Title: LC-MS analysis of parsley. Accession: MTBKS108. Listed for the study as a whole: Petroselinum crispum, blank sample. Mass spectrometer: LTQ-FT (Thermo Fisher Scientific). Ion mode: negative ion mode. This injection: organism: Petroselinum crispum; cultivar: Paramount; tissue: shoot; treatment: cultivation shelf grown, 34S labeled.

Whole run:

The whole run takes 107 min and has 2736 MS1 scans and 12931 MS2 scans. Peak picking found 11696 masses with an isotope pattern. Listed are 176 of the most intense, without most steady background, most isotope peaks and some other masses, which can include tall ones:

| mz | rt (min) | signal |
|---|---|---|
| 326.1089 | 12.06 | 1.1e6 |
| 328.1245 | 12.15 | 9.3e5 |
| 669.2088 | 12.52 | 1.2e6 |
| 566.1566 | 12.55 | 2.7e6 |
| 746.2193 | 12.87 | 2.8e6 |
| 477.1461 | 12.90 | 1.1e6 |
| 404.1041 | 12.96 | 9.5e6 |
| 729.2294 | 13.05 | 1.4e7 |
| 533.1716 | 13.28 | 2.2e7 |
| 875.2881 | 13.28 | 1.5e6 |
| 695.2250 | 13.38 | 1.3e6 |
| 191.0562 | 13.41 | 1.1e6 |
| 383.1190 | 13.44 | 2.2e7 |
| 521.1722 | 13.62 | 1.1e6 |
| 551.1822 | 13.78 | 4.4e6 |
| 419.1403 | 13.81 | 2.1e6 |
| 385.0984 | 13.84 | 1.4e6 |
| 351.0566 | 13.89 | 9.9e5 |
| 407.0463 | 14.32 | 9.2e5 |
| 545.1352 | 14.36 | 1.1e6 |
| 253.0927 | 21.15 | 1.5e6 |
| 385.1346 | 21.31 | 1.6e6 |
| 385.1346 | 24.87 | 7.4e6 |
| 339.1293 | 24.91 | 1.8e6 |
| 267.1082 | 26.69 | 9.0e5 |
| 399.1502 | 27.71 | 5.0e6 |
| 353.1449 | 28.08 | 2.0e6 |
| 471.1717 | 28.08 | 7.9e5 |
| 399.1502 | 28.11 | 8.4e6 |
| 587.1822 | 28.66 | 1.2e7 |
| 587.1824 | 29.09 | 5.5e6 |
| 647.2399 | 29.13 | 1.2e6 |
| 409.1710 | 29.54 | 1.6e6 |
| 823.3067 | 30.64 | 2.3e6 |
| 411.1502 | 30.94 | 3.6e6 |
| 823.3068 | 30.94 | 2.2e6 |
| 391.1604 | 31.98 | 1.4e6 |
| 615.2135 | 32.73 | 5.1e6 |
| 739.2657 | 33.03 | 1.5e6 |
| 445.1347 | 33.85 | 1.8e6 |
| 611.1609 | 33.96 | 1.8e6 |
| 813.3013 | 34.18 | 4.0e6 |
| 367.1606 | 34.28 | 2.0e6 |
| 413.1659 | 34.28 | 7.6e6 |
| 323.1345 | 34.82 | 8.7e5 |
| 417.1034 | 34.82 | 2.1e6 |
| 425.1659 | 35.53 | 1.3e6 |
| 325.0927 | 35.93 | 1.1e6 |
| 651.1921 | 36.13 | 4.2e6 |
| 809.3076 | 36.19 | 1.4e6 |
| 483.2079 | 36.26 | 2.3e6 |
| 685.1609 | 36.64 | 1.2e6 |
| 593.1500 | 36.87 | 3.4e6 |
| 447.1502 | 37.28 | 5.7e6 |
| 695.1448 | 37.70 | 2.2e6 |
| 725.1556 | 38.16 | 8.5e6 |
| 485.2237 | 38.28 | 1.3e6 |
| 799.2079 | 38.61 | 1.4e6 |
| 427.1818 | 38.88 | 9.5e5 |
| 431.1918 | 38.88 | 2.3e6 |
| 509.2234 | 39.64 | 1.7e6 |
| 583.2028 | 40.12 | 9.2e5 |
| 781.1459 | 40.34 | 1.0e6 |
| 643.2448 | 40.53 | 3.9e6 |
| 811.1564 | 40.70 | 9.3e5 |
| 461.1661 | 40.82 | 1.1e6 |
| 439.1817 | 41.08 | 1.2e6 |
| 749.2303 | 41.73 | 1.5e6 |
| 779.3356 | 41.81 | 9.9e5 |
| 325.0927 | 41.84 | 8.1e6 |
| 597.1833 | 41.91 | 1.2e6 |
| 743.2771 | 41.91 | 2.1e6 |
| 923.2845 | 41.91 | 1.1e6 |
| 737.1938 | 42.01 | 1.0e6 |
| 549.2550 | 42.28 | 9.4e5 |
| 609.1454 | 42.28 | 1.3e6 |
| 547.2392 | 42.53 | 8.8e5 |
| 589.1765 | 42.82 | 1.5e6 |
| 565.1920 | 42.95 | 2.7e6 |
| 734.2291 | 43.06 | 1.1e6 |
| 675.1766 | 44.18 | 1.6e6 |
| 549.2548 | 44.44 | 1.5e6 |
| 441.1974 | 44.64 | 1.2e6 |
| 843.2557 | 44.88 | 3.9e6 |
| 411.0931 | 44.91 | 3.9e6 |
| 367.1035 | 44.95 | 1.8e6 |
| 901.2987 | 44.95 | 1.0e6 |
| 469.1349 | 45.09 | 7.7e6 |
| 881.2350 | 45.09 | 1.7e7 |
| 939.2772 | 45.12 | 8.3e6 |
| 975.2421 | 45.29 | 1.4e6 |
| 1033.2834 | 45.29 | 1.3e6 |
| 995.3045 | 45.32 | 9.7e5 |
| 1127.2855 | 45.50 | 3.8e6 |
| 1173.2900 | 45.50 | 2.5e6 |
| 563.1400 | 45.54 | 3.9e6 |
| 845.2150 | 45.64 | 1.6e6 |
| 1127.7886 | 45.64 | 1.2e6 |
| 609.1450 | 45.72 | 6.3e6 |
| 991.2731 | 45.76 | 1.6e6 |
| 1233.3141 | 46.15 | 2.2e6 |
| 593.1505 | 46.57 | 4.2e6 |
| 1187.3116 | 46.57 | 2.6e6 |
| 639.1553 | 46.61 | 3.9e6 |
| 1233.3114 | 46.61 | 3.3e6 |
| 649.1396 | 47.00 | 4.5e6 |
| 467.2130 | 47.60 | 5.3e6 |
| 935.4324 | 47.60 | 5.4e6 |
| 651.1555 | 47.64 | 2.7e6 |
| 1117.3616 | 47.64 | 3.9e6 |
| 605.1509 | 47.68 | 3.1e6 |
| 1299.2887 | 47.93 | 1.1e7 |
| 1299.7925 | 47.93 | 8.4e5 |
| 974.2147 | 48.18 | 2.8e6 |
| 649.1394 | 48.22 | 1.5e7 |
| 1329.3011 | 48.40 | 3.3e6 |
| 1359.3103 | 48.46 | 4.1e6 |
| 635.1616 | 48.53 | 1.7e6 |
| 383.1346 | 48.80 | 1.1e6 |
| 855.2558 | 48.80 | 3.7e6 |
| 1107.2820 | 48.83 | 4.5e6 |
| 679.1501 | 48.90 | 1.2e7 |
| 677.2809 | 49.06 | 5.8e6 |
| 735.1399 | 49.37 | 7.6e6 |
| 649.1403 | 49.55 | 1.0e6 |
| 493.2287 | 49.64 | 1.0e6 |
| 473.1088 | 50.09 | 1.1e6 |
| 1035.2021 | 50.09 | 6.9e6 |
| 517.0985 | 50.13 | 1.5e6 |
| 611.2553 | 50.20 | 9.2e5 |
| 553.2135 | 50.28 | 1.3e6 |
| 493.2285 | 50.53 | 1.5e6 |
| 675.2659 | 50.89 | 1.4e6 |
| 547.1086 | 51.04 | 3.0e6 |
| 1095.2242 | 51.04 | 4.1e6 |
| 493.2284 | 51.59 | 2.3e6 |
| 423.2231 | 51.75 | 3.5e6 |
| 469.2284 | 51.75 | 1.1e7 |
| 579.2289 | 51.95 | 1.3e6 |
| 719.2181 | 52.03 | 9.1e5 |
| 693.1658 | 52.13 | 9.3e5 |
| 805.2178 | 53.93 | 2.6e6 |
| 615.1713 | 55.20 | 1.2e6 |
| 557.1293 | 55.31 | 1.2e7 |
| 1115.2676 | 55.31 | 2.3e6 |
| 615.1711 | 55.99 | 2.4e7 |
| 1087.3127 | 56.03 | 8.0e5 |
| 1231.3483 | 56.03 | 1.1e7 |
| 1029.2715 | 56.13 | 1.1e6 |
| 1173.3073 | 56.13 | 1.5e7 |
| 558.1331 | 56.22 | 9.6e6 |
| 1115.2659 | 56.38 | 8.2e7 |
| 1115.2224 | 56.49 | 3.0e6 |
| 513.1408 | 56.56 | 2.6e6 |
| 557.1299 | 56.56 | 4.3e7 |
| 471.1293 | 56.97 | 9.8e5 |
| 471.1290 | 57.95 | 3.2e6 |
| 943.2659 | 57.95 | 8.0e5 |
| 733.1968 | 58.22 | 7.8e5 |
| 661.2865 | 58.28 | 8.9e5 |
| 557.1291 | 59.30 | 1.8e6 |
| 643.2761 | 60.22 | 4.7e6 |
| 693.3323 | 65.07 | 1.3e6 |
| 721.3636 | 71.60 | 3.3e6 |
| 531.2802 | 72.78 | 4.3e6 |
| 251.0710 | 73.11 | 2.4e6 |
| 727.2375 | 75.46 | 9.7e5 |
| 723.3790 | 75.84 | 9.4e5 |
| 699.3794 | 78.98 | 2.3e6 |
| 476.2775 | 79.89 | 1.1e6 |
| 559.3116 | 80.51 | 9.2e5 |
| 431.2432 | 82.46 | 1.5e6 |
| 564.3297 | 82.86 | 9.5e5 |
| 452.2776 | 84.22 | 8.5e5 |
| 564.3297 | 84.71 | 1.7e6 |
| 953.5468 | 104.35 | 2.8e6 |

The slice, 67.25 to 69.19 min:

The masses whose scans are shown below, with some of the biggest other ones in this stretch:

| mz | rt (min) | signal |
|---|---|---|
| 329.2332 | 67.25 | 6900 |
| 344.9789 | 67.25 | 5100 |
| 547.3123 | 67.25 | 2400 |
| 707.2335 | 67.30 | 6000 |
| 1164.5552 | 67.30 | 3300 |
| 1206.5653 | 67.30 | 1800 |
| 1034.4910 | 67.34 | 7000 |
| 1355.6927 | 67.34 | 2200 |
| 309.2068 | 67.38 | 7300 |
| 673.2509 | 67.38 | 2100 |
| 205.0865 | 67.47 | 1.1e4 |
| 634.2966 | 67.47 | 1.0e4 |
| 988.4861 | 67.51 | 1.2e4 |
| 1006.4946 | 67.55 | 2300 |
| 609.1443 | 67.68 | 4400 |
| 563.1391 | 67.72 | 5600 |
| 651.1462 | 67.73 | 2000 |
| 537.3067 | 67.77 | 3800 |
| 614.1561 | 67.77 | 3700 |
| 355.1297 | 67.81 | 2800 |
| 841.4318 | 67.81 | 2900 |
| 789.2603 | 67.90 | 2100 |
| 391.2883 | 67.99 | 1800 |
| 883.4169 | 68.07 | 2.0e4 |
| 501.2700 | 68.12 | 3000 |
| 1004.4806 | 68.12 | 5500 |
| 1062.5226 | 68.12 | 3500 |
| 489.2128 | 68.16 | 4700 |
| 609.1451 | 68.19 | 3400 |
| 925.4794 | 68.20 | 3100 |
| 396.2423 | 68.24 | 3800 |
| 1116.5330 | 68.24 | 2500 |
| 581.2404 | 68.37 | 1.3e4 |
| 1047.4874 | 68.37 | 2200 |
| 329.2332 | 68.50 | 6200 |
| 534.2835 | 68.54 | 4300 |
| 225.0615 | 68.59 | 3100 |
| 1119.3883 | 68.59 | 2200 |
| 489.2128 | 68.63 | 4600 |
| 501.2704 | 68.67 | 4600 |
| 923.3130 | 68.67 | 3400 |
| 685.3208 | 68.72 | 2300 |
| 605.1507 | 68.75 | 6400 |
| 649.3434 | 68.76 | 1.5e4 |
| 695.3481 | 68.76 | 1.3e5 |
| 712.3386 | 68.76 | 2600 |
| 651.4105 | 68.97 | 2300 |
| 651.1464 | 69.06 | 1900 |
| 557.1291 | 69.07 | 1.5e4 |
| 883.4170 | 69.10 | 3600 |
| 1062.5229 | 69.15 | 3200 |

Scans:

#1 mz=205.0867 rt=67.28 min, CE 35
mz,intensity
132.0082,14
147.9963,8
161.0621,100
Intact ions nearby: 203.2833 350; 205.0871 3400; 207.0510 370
Best ion formula, uncertain: C12H13O3-.

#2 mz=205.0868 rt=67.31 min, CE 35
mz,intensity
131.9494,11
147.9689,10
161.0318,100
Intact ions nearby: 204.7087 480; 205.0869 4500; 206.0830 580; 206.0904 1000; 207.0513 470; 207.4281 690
Best ion formula, uncertain: C12H13O3-. This scan alone may not settle the call. Much of the strong signal is not assigned to this ion.

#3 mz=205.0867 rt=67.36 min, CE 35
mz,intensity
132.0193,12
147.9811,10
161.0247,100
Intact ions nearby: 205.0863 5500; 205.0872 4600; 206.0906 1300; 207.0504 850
Ion formula C12H13O3-; adduct and structure open. (p = 0.94).
Peaks: 161.0247: C9H5O3- loss of C3H8

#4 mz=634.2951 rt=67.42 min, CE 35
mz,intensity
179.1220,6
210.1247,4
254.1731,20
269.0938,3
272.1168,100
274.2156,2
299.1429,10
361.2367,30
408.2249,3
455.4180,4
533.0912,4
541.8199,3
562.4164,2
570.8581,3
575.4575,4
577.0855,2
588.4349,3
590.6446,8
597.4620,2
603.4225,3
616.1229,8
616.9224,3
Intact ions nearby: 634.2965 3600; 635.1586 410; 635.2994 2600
Formula candidates: C35H44N3O6S- 0.10.

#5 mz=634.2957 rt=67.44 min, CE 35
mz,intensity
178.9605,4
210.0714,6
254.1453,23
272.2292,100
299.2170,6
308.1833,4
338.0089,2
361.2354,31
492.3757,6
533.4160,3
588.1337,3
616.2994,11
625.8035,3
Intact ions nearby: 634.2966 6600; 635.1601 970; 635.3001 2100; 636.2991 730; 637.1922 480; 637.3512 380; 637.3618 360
Formula candidates: C35H44N3O6S- 0.22.

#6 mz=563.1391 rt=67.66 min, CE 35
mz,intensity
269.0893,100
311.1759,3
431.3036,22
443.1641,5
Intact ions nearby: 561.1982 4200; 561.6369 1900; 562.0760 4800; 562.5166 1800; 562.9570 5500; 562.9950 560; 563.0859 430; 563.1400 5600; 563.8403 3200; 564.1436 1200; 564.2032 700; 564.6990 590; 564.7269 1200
Formula candidates: C20H28N4O13P- 0.11. The spectrum may be mixed.

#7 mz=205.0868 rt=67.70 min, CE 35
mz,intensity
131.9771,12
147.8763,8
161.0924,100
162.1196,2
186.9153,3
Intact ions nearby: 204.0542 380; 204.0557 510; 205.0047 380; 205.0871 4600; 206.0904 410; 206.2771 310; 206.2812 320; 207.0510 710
C12H13O3-; most likely C12H14O3 as [M-H]-. No structure assigned. Much of the strong signal is not assigned to this ion.

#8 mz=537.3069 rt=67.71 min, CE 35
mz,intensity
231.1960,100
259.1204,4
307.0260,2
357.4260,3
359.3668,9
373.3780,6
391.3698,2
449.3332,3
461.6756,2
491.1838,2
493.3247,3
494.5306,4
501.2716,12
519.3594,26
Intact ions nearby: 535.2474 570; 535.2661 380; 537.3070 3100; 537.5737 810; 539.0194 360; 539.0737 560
Formula candidates: C29H45O9- 0.16.

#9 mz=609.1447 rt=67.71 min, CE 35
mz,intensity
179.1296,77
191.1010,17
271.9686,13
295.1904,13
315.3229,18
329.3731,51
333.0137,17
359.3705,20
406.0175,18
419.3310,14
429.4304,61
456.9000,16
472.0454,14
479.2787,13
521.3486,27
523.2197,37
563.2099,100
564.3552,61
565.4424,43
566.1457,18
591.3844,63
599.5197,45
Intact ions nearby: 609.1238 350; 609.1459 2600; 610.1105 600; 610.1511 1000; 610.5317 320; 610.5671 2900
Best ion formula, uncertain: C27H29O16-. Much of the strong signal is not assigned to this ion.

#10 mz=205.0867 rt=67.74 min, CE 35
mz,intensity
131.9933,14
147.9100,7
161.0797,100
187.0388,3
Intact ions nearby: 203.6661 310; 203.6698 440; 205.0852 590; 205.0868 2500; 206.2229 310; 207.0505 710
Best ion formula, uncertain: C12H13O3-. Much of the strong signal is not assigned to this ion.

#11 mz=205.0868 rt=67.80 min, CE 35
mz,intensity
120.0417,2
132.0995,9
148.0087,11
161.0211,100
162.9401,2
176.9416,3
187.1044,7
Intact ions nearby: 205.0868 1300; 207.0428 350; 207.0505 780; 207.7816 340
Best ion formula, uncertain: C12H13O3-. Much of the strong signal is not assigned to this ion.

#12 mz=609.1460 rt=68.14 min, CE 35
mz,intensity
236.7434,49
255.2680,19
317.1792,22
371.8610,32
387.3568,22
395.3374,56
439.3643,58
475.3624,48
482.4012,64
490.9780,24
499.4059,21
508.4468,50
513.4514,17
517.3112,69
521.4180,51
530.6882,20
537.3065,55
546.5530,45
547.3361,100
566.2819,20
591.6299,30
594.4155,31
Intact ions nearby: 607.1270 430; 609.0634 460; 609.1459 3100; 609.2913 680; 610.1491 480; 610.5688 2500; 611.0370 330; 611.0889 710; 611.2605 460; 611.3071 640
Best ion formula, uncertain: C27H29O16-. Much of the strong signal is not assigned to this ion.

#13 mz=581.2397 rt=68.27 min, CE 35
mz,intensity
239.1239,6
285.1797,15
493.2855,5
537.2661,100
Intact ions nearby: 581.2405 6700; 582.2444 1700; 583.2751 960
Formula candidates: C31H35F2N4O3S- 0.15.

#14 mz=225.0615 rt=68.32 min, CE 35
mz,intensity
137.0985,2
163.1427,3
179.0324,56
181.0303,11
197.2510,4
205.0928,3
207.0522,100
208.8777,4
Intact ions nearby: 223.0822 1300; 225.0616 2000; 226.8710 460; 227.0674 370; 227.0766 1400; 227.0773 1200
Best ion formula, uncertain: C7H13O8-.

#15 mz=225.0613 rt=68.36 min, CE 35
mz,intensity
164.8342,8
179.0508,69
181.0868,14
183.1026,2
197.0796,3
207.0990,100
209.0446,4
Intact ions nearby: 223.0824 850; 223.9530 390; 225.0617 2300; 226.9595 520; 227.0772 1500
Best ion formula, uncertain: C7H13O8-. Much of the strong signal is not assigned to this ion.

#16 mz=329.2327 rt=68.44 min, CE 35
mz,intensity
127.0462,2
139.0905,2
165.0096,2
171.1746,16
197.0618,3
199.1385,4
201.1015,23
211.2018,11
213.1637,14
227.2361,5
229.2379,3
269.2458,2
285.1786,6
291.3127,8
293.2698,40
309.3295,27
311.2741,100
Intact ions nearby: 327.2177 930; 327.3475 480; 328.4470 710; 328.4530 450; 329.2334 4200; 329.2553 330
Best ion formula, uncertain: C18H33O5-. Much of the strong signal is not assigned to this ion.

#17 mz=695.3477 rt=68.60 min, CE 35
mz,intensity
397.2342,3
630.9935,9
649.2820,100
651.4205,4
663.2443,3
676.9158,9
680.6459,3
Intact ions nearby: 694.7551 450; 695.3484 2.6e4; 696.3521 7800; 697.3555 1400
Formula candidates: C26H56N4O15P- 0.35.

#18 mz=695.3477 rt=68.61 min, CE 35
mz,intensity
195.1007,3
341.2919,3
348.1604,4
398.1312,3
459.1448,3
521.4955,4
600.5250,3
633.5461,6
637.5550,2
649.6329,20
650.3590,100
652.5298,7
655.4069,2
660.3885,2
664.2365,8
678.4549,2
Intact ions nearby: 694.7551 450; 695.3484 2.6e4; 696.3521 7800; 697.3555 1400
Formula candidates: C26H56N4O15P- 0.52.

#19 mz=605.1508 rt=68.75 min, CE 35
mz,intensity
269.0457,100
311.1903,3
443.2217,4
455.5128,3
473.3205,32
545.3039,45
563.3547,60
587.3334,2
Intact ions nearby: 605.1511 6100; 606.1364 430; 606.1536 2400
Best ion formula, uncertain: C28H29O15-. Much of the strong signal is not assigned to this ion.

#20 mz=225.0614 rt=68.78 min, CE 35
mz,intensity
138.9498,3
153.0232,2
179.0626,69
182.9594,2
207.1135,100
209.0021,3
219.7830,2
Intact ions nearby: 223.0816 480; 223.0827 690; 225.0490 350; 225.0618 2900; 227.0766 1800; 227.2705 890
Best ion formula, uncertain: C7H13O8-. Much of the strong signal is not assigned to this ion.

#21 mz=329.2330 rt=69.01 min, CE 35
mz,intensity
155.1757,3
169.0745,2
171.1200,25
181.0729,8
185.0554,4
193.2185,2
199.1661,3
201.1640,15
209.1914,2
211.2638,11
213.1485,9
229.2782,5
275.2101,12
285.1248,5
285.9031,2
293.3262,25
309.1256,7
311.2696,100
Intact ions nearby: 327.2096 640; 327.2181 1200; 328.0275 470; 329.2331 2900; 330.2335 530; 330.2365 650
Best ion formula, uncertain: C18H33O5-. Much of the strong signal is not assigned to this ion.

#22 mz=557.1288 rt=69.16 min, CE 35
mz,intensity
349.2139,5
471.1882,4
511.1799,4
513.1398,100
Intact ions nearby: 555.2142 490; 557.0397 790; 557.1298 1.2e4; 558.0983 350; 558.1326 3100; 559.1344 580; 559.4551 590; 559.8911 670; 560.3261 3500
Formula candidates: C27H25O13- 0.73. If right, neutral C27H26O13, [M-H]-. Losses from the precursor: CO2 to 513.1398.

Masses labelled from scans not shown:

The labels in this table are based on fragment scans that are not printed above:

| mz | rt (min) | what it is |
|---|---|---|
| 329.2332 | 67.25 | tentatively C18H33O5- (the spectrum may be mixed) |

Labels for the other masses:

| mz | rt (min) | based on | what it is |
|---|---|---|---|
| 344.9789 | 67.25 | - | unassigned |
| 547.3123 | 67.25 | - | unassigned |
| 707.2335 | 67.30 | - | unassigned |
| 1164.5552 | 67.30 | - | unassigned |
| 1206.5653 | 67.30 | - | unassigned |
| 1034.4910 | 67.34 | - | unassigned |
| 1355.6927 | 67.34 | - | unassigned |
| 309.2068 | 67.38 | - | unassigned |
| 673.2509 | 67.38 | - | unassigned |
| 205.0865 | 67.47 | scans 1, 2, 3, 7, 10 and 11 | probably C12H14O3 [M-H]- (the spectrum may be mixed) |
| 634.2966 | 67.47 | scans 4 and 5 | unassigned |
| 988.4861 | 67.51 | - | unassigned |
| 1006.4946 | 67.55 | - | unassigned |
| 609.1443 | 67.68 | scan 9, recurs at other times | tentatively C27H29O16- (the spectrum may be mixed) (perhaps background, or a peak's tail) |
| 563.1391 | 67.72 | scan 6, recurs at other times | unassigned (perhaps background, or a peak's tail) |
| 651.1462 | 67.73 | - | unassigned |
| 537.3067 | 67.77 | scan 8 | unassigned |
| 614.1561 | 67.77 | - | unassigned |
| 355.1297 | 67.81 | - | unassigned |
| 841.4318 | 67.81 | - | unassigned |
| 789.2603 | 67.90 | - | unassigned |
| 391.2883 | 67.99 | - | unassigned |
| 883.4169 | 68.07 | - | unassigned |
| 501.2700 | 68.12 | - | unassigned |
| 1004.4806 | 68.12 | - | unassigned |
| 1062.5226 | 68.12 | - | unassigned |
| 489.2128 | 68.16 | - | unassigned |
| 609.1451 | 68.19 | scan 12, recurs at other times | tentatively C27H29O16- (the spectrum may be mixed) (perhaps background, or a peak's tail) |
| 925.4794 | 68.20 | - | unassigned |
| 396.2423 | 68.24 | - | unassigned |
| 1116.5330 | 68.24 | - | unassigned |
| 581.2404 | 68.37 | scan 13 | unassigned |
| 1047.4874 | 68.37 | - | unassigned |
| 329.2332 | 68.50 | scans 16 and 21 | tentatively C18H33O5- (the spectrum may be mixed) |
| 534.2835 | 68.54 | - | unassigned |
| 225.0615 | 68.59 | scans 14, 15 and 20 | tentatively C7H13O8- |
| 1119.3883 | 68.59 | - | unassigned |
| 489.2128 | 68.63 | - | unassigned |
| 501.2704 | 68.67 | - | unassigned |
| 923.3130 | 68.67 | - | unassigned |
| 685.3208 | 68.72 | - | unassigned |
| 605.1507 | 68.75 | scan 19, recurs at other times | tentatively C28H29O15- (the spectrum may be mixed) (perhaps background, or a peak's tail) |
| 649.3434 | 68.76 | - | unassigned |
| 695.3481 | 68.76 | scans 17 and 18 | unassigned |
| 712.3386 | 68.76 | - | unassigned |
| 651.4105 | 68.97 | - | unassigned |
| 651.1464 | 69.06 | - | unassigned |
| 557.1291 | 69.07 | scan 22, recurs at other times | unassigned (perhaps background, or a peak's tail) |
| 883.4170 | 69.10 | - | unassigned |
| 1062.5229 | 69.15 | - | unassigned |